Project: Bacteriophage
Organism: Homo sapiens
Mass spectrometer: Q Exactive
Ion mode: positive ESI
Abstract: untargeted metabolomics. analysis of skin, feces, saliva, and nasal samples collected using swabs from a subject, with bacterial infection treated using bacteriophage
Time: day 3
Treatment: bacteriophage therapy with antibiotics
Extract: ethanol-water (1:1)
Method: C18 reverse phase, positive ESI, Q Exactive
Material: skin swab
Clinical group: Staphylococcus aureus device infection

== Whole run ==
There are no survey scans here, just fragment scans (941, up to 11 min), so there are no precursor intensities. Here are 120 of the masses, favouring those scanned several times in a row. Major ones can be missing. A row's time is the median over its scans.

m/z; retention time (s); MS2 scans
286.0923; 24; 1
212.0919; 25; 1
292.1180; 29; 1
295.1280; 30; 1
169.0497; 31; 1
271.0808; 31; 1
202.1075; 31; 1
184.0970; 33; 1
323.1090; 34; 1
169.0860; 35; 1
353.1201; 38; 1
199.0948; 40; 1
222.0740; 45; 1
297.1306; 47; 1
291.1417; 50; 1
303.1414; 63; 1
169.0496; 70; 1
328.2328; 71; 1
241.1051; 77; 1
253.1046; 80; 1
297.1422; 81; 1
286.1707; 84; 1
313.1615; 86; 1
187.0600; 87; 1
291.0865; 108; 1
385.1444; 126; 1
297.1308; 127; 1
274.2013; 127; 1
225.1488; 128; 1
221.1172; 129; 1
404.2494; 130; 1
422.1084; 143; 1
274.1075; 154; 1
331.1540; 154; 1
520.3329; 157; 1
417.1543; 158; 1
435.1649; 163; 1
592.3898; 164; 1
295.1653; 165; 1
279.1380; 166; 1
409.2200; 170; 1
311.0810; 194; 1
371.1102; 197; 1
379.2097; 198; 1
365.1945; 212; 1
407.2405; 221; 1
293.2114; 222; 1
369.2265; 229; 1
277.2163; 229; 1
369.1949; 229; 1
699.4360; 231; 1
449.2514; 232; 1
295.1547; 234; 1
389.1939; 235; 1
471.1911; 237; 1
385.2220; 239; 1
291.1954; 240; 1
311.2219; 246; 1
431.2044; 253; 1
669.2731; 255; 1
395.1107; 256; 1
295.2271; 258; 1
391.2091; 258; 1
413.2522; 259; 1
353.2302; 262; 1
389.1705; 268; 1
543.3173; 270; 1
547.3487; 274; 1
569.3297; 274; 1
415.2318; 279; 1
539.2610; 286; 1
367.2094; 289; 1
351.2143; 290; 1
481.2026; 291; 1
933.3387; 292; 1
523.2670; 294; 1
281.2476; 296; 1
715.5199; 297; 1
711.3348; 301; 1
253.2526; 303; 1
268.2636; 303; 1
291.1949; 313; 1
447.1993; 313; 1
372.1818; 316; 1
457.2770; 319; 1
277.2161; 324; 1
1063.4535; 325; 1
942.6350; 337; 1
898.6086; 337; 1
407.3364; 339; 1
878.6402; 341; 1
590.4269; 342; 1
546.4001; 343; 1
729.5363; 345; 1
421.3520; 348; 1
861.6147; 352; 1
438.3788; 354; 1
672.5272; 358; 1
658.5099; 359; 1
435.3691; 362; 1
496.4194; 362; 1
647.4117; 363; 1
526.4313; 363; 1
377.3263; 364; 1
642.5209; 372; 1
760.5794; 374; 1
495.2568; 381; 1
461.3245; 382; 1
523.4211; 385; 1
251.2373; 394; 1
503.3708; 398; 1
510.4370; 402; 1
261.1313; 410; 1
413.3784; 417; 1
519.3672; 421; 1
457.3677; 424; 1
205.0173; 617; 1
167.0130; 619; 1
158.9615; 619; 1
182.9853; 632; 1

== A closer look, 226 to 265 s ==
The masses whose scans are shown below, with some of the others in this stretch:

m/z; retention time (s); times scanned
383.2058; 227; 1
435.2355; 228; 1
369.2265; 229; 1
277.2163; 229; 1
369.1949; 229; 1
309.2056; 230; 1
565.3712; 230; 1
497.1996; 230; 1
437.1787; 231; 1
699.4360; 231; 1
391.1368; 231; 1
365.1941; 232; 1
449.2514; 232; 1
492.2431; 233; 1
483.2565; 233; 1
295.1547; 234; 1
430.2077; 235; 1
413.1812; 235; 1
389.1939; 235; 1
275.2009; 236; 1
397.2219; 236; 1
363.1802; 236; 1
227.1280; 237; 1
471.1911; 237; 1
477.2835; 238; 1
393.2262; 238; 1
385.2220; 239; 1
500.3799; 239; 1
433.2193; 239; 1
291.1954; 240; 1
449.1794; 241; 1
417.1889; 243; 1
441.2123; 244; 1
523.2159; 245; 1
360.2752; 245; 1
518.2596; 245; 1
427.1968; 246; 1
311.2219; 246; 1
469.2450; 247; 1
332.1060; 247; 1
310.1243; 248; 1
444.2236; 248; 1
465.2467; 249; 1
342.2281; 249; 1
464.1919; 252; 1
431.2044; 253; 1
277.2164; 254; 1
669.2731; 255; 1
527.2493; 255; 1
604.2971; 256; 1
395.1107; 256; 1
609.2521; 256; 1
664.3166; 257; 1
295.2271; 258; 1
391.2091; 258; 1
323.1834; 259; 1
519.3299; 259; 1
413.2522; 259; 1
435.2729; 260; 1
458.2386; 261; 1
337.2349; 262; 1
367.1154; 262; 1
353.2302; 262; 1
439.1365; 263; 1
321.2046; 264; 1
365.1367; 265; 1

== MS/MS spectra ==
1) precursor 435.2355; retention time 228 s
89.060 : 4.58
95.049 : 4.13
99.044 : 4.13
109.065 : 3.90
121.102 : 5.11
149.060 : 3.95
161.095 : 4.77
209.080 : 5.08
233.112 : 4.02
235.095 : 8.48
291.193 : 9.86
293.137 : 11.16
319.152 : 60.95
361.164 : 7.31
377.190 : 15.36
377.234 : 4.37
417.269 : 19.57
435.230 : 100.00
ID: Low-mass fragments fit 121.102 C9H13+, 109.065 C7H9O+, 99.044 C5H7O2+, 95.049 C6H7O+, 89.060 C4H9O2+.

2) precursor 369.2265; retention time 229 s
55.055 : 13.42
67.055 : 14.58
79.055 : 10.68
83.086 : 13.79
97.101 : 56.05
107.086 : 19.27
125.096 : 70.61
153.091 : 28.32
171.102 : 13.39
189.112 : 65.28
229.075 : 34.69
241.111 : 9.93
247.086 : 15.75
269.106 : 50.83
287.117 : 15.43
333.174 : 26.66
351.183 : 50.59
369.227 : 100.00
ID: Ion formula C20H33O6+; adduct and structure open. This scan alone may not settle the call. (p = 0.91).
Peak assignments:
- 369.227 = C20H33O6+ precursor
- 189.112 = C9H17O4+ loss of C11H16O2
- 171.102 = C9H15O3+ loss of C11H18O3
- 153.091 = C9H13O2+
- 125.096 = C8H13O+
- 107.086 = C8H11+
- 97.101 = C7H13+
- 83.086 = C6H11+
- 79.055 = C6H7+
- 67.055 = C5H7+
- 55.055 = C4H7+

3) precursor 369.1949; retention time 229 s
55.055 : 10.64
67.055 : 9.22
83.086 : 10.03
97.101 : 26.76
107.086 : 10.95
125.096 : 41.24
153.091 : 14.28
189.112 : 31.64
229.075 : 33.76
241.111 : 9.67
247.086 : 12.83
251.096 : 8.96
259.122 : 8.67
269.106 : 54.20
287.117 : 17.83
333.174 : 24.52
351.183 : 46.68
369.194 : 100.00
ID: Neutral losses: 2 H2O to 333.174. Low-mass fragments fit 125.096 C8H13O+, 107.086 C8H11+, 97.101 C7H13+, 83.086 C6H11+, 67.055 C5H7+. Ranked ion formulas (unconfirmed): C16H33O7S+ 0.10.

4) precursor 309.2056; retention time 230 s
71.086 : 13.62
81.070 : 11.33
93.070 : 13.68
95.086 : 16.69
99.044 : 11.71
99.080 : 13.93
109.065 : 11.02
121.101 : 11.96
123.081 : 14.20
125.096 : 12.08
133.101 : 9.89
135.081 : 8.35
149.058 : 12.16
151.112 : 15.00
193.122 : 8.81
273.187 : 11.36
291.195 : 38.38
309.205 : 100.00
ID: Tentatively the lipid FA 18:4;O2 (C18H28O4, [M+H]+). (p = 0.56).
Peak assignments:
- 309.205 = C18H29O4+ precursor
- 291.195 = C18H27O3+ loss of H2O
- 193.122 = C12H17O2+ loss of C6H12O2
- 151.112 = C10H15O+ loss of C8H14O3
- 135.081 = C9H11O+ loss of C9H18O3
- 133.101 = C10H13+ loss of C8H16O4
- 125.096 = C8H13O+ loss of C10H16O3
- 123.081 = C8H11O+ loss of C10H18O3
- 121.101 = C9H13+ loss of C9H16O4
- 109.065 = C7H9O+
- 99.080 = C6H11O+
- 99.044 = C5H7O2+
- 95.086 = C7H11+
- 93.070 = C7H9+
- 81.070 = C6H9+
- 71.086 = C5H11+

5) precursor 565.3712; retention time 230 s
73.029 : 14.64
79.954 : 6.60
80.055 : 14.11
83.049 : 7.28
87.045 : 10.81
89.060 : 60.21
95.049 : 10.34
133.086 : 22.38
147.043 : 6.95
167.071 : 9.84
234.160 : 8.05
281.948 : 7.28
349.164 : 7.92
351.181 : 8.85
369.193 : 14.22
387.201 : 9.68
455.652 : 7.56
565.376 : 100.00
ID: Low-mass fragments fit 167.071 C9H11O3+, 133.086 C6H13O3+, 95.049 C6H7O+, 89.060 C4H9O2+, 87.045 C4H7O2+, 83.049 C5H7O+, 73.029 C3H5O2+. Commonly read as 133.086 (polyethylene glycol unit), 89.060 (polyethylene glycol unit), though other structures fit.

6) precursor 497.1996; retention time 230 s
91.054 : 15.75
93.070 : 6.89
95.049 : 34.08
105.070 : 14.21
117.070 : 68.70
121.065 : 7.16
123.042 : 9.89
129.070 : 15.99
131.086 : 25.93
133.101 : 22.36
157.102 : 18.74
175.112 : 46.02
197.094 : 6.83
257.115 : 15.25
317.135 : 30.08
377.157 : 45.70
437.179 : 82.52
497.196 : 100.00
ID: Neutral losses: C2H4O2 to 437.179, C6H12O6 to 317.135. Low-mass fragments fit 157.102 C12H13+, 133.101 C10H13+, 131.086 C10H11+, 129.070 C10H9+, 121.065 C8H9O+, 117.070 C9H9+, 105.070 C8H9+, 95.049 C6H7O+, 93.070 C7H9+, 91.054 C7H7+. Commonly read as 91.054 (benzyl or tropylium), though other structures fit. Ranked ion formulas (unconfirmed): C22H34NaO11+ 0.40.

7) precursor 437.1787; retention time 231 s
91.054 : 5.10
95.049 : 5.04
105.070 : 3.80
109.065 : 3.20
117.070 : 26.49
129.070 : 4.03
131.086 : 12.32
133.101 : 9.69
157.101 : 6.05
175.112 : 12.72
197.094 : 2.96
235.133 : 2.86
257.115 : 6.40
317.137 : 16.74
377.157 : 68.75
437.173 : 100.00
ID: Neutral losses: C2H4O2 to 377.157. Low-mass fragments fit 157.101 C12H13+, 133.101 C10H13+, 131.086 C10H11+, 129.070 C10H9+, 117.070 C9H9+, 105.070 C8H9+, 95.049 C6H7O+, 91.054 C7H7+. Ranked ion formulas (unconfirmed): C20H30NaO9+ 0.31.

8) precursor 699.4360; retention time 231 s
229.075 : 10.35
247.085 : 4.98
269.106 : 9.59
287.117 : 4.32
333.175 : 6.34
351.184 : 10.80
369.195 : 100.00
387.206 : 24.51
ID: Ranked ion formulas (unconfirmed): C39H65NaO7P+ 0.17.

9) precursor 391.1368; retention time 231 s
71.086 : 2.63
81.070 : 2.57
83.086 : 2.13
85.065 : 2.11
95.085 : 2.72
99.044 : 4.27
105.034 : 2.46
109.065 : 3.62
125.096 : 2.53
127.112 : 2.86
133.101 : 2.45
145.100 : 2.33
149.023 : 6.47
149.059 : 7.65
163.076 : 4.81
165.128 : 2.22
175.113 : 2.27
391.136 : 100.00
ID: Best ion formula, uncertain: C18H24NaO8+. (p = 0.55).
Peak assignments:
- 391.136 = C18H24NaO8+ precursor
- 175.113 = C12H15O+
- 165.128 = C11H17O+
- 163.076 = C10H11O2+
- 149.059 = C9H9O2+
- 149.023 = C8H5O3+
- 145.100 = C11H13+
- 133.101 = C10H13+
- 127.112 = C8H15O+
- 125.096 = C8H13O+
- 109.065 = C7H9O+
- 105.034 = C7H5O+
- 99.044 = C5H7O2+
- 95.085 = C7H11+
- 85.065 = C5H9O+
- 83.086 = C6H11+
- 81.070 = C6H9+
- 71.086 = C5H11+

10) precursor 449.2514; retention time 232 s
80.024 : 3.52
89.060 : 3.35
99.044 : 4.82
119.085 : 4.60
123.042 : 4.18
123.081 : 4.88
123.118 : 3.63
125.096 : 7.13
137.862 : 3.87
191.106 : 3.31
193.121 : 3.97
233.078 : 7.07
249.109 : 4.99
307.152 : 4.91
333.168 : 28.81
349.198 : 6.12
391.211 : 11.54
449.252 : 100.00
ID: Best ion formula, uncertain: C23H38NaO7+. This scan alone may not settle the call. (p = 0.72).
Chance of each structure for C23H38O7 [M+Na]+:
- 2-glyceryl-prostaglandin H2, CCCCCC(O)C=CC1C2CC(OO2)C1CC=CCCCC(=O)OC(CO)CO, p=16%
- CCCCCC(O)C=CC1OC2CC(O2)C1CC=CCCCC(=O)OC(CO)CO, p=10%
- C=CC1OC(C)(C)OC1C1CC(O)C2(O)CCC(C(OCOC)C(=O)C1C)C2(C)C, p=3%
- something else, p=71%
Peak assignments:
- 449.252 = C23H38NaO7+ precursor
- 349.198 = C18H30NaO5+ loss of C5H8O2
- 333.168 = C17H26NaO5+ loss of C6H12O2
- 307.152 = C15H24NaO5+ loss of C8H14O2
- 233.078 = C11H14NaO4+
- 125.096 = C8H13O+
- 123.118 = C9H15+
- 123.081 = C8H11O+
- 123.042 = C5H8NaO2+
- 119.085 = C9H11+
- 99.044 = C5H7O2+
- 89.060 = C4H9O2+

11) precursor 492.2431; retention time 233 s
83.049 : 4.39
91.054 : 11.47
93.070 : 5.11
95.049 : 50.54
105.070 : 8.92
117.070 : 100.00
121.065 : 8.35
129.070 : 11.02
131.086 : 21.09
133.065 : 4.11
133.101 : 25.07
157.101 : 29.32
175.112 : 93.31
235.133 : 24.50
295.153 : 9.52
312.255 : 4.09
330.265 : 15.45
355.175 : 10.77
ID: Ion C22H38NO11+, likely [M+NH4]+ of C22H34O11; structure open. (p = 0.89).
Peak assignments:
- 355.175 = C18H27O7+ loss of C4H11NO4
- 330.265 = C18H36NO4+ loss of C4H2O7
- 295.153 = C16H23O5+ loss of C6H15NO6
- 235.133 = C14H19O3+
- 175.112 = C12H15O+
- 157.101 = C12H13+
- 133.101 = C10H13+
- 133.065 = C9H9O+
- 131.086 = C10H11+
- 129.070 = C10H9+
- 121.065 = C8H9O+
- 117.070 = C9H9+
- 105.070 = C8H9+
- 95.049 = C6H7O+
- 93.070 = C7H9+
- 91.054 = C7H7+
- 83.049 = C5H7O+

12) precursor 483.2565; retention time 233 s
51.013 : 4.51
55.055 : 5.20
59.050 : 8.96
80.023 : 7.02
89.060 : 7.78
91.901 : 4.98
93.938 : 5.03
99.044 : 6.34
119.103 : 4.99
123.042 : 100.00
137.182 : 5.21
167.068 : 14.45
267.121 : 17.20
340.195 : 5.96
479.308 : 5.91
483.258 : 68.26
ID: Best ion formula, uncertain: C23H40NaO9+. This ion alone may not settle the call. (p = 0.64).
Peak assignments:
- 483.258 = C23H40NaO9+ precursor
- 267.121 = C12H20NaO5+
- 167.068 = C7H12NaO3+
- 123.042 = C5H8NaO2+
- 99.044 = C5H7O2+
- 89.060 = C4H9O2+
- 59.050 = C3H7O+
- 55.055 = C4H7+

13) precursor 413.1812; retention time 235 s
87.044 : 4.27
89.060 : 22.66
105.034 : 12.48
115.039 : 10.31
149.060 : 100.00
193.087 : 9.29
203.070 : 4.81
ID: Ion C20H29O9+, likely [M+H]+ of C20H28O9; structure open. (p = 0.82).
Peak assignments:
- 203.070 = C12H11O3+
- 193.087 = C11H13O3+
- 149.060 = C9H9O2+
- 115.039 = C5H7O3+
- 105.034 = C7H5O+
- 89.060 = C4H9O2+
- 87.044 = C4H7O2+

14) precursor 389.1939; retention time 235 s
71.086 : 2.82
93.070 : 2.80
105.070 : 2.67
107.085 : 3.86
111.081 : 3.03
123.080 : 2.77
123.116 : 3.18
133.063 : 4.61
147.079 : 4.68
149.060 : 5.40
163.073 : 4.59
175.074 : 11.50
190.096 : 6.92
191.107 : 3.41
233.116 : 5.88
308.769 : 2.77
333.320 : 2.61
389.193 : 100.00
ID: Ion C20H30NaO6+, likely [M+Na]+ of C20H30O6; structure open. (p = 0.70).
Chance of each structure for C20H30O6 [M+Na]+:
- prostaglandin G3, CCC=CCC(C=CC1C2CC(OO2)C1CC=CCCCC(=O)O)OO, p=13%
- CCC=CC=CC1CC(C(CC=CCC=CCCCC(=O)O)OO)OO1, p=5%
- something else, p=82%
Peak assignments:
- 389.193 = C20H30NaO6+ precursor
- 233.116 = C12H18NaO3+ loss of C8H12O3
- 191.107 = C12H15O2+ loss of C8H15NaO4
- 175.074 = C9H12NaO2+
- 163.073 = C8H12NaO2+
- 149.060 = C9H9O2+
- 147.079 = C8H12NaO+
- 133.063 = C7H10NaO+
- 123.116 = C9H15+
- 123.080 = C8H11O+
- 111.081 = C7H11O+
- 107.085 = C8H11+
- 105.070 = C8H9+
- 93.070 = C7H9+
- 71.086 = C5H11+

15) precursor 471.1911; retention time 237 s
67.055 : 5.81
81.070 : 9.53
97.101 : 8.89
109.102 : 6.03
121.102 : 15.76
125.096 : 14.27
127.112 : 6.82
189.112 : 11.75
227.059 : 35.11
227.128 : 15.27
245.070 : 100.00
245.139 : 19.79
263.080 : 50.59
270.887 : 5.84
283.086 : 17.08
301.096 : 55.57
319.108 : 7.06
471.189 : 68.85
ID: Low-mass fragments fit 127.112 C8H15O+, 125.096 C8H13O+, 121.102 C9H13+, 97.101 C7H13+, 81.070 C6H9+. Ranked ion formulas (unconfirmed): C20H31N4O7S+ 0.16.

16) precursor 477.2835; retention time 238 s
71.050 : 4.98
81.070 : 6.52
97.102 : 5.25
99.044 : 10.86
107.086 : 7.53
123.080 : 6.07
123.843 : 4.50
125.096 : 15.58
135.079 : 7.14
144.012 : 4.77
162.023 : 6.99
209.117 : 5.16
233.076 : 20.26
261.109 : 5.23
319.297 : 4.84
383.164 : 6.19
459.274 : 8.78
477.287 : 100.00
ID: Neutral losses: H2O to 459.274. Low-mass fragments fit 125.096 C8H13O+, 123.080 C8H11O+, 107.086 C8H11+, 99.044 C5H7O2+, 97.102 C7H13+, 81.070 C6H9+, 71.050 C4H7O+.

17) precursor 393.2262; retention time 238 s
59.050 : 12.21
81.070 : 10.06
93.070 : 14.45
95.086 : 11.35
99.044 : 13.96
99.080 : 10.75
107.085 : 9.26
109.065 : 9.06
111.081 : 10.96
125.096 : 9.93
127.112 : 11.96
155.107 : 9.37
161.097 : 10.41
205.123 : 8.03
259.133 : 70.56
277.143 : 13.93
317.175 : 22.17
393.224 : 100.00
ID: Ranked ion formulas (unconfirmed): C22H33O6+ 0.82. Assuming C22H33O6+: assigned ions: 317.175 C19H25O4+, 277.143 C16H21O4+, 259.133 C16H19O3+, 205.123 C13H17O2+, 161.097 C11H13O+, 155.107 C9H15O2+, 127.112 C8H15O+, 125.096 C8H13O+, 111.081 C7H11O+, 109.065 C7H9O+, 107.085 C8H11+, 99.080 C6H11O+, 99.044 C5H7O2+, 95.086 C7H11+, 93.070 C7H9+, 81.070 C6H9+, 59.050 C3H7O+.

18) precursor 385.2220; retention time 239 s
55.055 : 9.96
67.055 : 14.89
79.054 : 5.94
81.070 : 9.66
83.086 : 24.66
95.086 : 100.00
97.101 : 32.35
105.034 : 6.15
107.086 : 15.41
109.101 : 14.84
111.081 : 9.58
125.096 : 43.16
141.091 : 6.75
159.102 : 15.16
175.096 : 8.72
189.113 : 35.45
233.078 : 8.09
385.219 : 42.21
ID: Ion C20H33O7+, likely [M+H]+ of C20H32O7; structure open. This ion alone may not settle the call. (p = 0.75).
Peak assignments:
- 385.219 = C20H33O7+ precursor
- 189.113 = C9H17O4+ loss of C11H16O3
- 175.096 = C8H15O4+
- 159.102 = C8H15O3+
- 141.091 = C8H13O2+
- 125.096 = C8H13O+
- 111.081 = C7H11O+
- 109.101 = C8H13+
- 107.086 = C8H11+
- 105.034 = C7H5O+
- 97.101 = C7H13+
- 95.086 = C7H11+
- 83.086 = C6H11+
- 81.070 = C6H9+
- 79.054 = C6H7+
- 67.055 = C5H7+
- 55.055 = C4H7+

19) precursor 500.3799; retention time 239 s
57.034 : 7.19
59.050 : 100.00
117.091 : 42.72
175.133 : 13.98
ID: Likely PPG (8), CC(O)COC(C)COC(C)COC(C)COC(C)COC(C)COC(C)COC(C)CO (C24H50O9, [M+NH4]+). (p = 0.72).
Chance of each structure for C24H50O9 [M+NH4]+:
- PPG (8), CC(O)COC(C)COC(C)COC(C)COC(C)COC(C)COC(C)COC(C)CO, p=72%
- CC(O)COC(C)COC(C)COC(C)COCC(C)OCC(C)OCC(C)OCC(C)O, p=6%
- something else, p=22%
Peak assignments:
- 175.133 = C9H19O3+
- 117.091 = C6H13O2+
- 59.050 = C3H7O+
- 57.034 = C3H5O+

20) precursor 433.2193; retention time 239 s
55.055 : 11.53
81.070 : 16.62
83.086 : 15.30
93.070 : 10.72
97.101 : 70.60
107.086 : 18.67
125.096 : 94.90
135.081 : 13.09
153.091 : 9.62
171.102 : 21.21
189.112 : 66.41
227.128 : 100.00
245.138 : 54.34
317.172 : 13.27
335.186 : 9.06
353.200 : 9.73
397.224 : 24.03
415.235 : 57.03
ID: Low-mass fragments fit 171.102 C9H15O3+, 135.081 C9H11O+, 125.096 C8H13O+, 107.086 C8H11+, 97.101 C7H13+, 93.070 C7H9+, 83.086 C6H11+, 81.070 C6H9+, 55.055 C4H7+. Ranked ion formulas (unconfirmed): C22H34NaO7+ 0.15.

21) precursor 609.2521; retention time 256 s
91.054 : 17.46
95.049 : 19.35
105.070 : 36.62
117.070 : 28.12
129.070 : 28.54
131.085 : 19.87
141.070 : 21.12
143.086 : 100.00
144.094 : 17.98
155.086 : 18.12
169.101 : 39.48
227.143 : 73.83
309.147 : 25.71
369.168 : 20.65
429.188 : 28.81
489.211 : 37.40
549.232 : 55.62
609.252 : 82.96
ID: Ion C28H42NaO13+, likely [M+Na]+ of C28H42O13; structure open. (p = 0.85).
Peak assignments:
- 609.252 = C28H42NaO13+ precursor
- 549.232 = C26H38NaO11+ loss of C2H4O2
- 429.188 = C22H30NaO7+ loss of C6H12O6
- 369.168 = C20H26NaO5+
- 309.147 = C18H22NaO3+
- 227.143 = C16H19O+
- 169.101 = C13H13+
- 155.086 = C12H11+
- 144.094 = C11H12+•
- 143.086 = C11H11+
- 141.070 = C11H9+
- 131.085 = C10H11+
- 129.070 = C10H9+
- 117.070 = C9H9+
- 105.070 = C8H9+
- 95.049 = C6H7O+
- 91.054 = C7H7+

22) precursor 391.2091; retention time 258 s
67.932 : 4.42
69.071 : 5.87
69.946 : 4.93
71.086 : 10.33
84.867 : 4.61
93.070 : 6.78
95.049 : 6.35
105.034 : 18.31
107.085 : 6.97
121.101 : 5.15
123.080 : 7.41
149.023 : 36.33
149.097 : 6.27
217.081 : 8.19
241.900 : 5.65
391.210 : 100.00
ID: Best ion formula, uncertain: C20H32NaO6+. (p = 0.74).
Peak assignments:
- 391.210 = C20H32NaO6+ precursor
- 149.097 = C10H13O+
- 149.023 = C8H5O3+
- 123.080 = C8H11O+
- 121.101 = C9H13+
- 107.085 = C8H11+
- 105.034 = C7H5O+
- 95.049 = C6H7O+
- 93.070 = C7H9+
- 71.086 = C5H11+
- 69.071 = C5H9+

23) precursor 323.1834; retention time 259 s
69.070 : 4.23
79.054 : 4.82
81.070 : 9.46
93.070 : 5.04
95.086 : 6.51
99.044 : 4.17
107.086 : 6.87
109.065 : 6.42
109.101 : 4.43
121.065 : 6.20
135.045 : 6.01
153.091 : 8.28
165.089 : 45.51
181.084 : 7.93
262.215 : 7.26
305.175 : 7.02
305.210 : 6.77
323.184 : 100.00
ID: Low-mass fragments fit 121.065 C8H9O+, 109.101 C8H13+, 109.065 C7H9O+, 107.086 C8H11+, 99.044 C5H7O2+, 95.086 C7H11+, 93.070 C7H9+, 81.070 C6H9+, 79.054 C6H7+, 69.070 C5H9+. Ranked ion formulas (unconfirmed): C16H28NaO5+ 0.23.

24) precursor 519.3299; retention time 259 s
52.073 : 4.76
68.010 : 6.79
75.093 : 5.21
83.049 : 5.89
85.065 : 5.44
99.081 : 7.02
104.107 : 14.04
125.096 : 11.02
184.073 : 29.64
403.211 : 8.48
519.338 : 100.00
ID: Low-mass fragments fit 125.096 C8H13O+, 104.107 C5H14NO+, 99.081 C6H11O+, 85.065 C5H9O+, 83.049 C5H7O+. Commonly read as 104.107 (choline), though other structures fit.

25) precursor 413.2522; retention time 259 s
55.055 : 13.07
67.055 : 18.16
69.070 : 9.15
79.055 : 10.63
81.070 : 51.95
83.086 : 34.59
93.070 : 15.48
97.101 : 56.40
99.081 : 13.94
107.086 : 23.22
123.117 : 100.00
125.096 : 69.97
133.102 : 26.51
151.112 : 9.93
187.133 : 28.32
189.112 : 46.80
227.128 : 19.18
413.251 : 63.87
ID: Low-mass fragments fit 151.112 C10H15O+, 133.102 C10H13+, 125.096 C8H13O+, 123.117 C9H15+, 107.086 C8H11+, 99.081 C6H11O+, 97.101 C7H13+, 93.070 C7H9+, 83.086 C6H11+, 81.070 C6H9+, 79.055 C6H7+, 69.070 C5H9+, 55.055 C4H7+. Ranked ion formulas (unconfirmed): C22H37O7+ 0.34.

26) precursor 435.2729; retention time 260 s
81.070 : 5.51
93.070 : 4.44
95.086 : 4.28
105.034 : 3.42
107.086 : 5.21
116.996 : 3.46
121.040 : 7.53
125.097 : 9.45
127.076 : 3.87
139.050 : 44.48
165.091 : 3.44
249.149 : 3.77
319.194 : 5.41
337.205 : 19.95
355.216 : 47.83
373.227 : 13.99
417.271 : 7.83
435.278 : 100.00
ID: Low-mass fragments fit 165.091 C10H13O2+, 139.050 C6H7N2O2+, 125.097 C8H13O+, 107.086 C8H11+, 95.086 C7H11+, 93.070 C7H9+, 81.070 C6H9+.

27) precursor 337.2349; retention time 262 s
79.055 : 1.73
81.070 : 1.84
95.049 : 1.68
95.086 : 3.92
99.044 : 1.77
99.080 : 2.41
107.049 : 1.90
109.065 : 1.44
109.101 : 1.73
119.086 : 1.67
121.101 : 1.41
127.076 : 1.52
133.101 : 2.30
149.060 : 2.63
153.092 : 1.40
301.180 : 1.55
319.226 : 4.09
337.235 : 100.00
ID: Ion C18H34NaO4+, likely [M+Na]+ of C18H34O4; structure open. This scan alone may not settle the call. (p = 0.75).
Peak assignments:
- 337.235 = C18H34NaO4+ precursor
- 319.226 = C18H32NaO3+ loss of H2O
- 153.092 = C9H13O2+
- 133.101 = C10H13+
- 127.076 = C7H11O2+
- 121.101 = C9H13+
- 119.086 = C9H11+
- 109.101 = C8H13+
- 109.065 = C7H9O+
- 107.049 = C7H7O+
- 99.080 = C6H11O+
- 99.044 = C5H7O2+
- 95.086 = C7H11+
- 95.049 = C6H7O+
- 81.070 = C6H9+
- 79.055 = C6H7+

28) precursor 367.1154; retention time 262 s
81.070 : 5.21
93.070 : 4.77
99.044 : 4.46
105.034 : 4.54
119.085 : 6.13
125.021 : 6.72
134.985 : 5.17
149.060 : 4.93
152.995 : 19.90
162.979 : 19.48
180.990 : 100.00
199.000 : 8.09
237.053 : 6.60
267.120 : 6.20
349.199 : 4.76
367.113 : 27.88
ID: Ranked ion formulas (unconfirmed): C14H24O9P+ 0.88. Assuming C14H24O9P+: assigned product ions: 237.053 C8H14O6P+, 199.000 C4H8O7P+, 180.990 C4H6O6P+, 162.979 C4H4O5P+, 152.995 C3H6O5P+, 149.060 C9H9O2+, 134.985 C3H4O4P+, 119.085 C9H11+, 105.034 C7H5O+, 99.044 C5H7O2+, 93.070 C7H9+, 81.070 C6H9+.

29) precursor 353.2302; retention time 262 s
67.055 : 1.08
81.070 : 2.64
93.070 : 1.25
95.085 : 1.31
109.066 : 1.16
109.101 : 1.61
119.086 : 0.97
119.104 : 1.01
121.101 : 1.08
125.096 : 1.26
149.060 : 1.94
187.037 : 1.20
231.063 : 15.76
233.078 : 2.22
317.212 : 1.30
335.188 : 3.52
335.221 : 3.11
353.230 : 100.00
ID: Best ion formula, uncertain: C18H34NaO5+. This scan alone may not settle the call.

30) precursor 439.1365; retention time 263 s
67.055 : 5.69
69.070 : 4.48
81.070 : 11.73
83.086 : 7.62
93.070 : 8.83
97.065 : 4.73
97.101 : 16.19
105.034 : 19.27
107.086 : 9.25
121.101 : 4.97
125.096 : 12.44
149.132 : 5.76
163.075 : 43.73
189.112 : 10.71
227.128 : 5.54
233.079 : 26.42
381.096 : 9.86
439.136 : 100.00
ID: Ion C22H24NaO8+, likely [M+Na]+ of C22H24O8; structure open. (p = 0.84).
Peak assignments:
- 439.136 = C22H24NaO8+ precursor
- 381.096 = C19H18NaO7+ loss of C3H6O
- 233.079 = C11H14NaO4+
- 227.128 = C12H19O4+
- 189.112 = C9H17O4+
- 163.075 = C10H11O2+
- 149.132 = C11H17+
- 125.096 = C8H13O+
- 121.101 = C9H13+
- 107.086 = C8H11+
- 105.034 = C7H5O+
- 97.101 = C7H13+
- 97.065 = C6H9O+
- 93.070 = C7H9+
- 83.086 = C6H11+
- 81.070 = C6H9+
- 69.070 = C5H9+
- 67.055 = C5H7+

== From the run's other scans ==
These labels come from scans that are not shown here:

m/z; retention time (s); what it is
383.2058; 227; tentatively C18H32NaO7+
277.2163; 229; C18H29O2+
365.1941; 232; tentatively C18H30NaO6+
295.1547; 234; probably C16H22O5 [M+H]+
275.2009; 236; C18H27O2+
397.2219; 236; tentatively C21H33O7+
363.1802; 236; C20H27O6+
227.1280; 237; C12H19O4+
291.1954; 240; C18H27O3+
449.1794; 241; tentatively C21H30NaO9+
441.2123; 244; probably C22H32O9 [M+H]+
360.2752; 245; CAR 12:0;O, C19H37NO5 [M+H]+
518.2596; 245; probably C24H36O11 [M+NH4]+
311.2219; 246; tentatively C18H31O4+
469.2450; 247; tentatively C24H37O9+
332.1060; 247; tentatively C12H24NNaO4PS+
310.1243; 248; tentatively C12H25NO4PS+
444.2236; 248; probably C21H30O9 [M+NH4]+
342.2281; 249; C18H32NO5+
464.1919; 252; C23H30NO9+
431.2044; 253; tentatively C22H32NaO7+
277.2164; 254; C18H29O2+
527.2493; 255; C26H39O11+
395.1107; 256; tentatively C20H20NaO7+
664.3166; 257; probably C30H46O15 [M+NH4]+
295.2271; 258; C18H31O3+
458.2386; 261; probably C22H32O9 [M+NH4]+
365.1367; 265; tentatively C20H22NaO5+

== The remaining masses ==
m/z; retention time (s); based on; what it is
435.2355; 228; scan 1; not assigned
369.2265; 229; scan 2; probably C20H33O6+
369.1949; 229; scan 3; not assigned
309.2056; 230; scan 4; tentatively FA 18:4;O2, C18H28O4 [M+H]+
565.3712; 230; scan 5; not assigned
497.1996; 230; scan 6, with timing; probably [M+Na]+ of the molecule that gives 492.2431 (C22H34O11)
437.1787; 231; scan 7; not assigned
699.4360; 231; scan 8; not assigned
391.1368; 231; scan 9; tentatively C18H24NaO8+
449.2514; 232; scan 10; tentatively C23H38NaO7+
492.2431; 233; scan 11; probably C22H34O11 [M+NH4]+
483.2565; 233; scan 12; tentatively C23H40NaO9+
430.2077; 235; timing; probably [M+NH4]+ of the molecule that gives 413.1812 (C20H28O9)
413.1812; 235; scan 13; probably C20H28O9 [M+H]+
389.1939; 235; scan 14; probably C20H30O6 [M+Na]+
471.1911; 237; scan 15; not assigned
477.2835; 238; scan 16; not assigned
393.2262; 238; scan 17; not assigned
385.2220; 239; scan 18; probably C20H32O7 [M+H]+
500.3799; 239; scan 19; likely PPG (8), C24H50O9 [M+NH4]+, usually a lab contaminant
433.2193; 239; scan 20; not assigned
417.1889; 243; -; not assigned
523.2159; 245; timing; probably [M+Na]+ of the molecule that gives 518.2596 (C24H36O11)
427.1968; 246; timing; probably [M+H]+ of the molecule that gives 444.2236 (C21H30O9)
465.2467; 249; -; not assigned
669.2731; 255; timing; probably [M+Na]+ of the molecule that gives 664.3166 (C30H46O15)
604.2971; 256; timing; probably [M+NH4]+ of the molecule that gives 609.2521 (C28H42O13)
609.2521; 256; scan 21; probably C28H42O13 [M+Na]+
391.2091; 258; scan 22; tentatively C20H32NaO6+
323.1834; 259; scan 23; not assigned
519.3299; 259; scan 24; not assigned
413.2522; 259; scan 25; not assigned
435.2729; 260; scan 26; not assigned
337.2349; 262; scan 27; probably C18H34O4 [M+Na]+
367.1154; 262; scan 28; not assigned
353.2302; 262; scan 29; tentatively C18H34NaO5+
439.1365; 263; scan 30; probably C22H24O8 [M+Na]+
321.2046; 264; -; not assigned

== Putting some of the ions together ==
- At 233 s, 2 masses probably come from one molecule, C22H34O11: 492.2431 [M+NH4]+ and 497.1996 [M+Na]+.
- At 235 s, 2 masses probably come from one molecule, C20H28O9: 413.1812 [M+H]+ and 430.2077 [M+NH4]+.
- At 245 s, 2 masses probably come from one molecule, C24H36O11: 518.2596 [M+NH4]+ and 523.2159 [M+Na]+.
- At 248 s, 2 masses probably come from one molecule, C21H30O9: 444.2236 [M+NH4]+ and 427.1968 [M+H]+.
- At 256 s, 2 masses probably come from one molecule, C28H42O13: 609.2521 [M+Na]+ and 604.2971 [M+NH4]+.
- At 257 s, 2 masses probably come from one molecule, C30H46O15: 664.3166 [M+NH4]+ and 669.2731 [M+Na]+.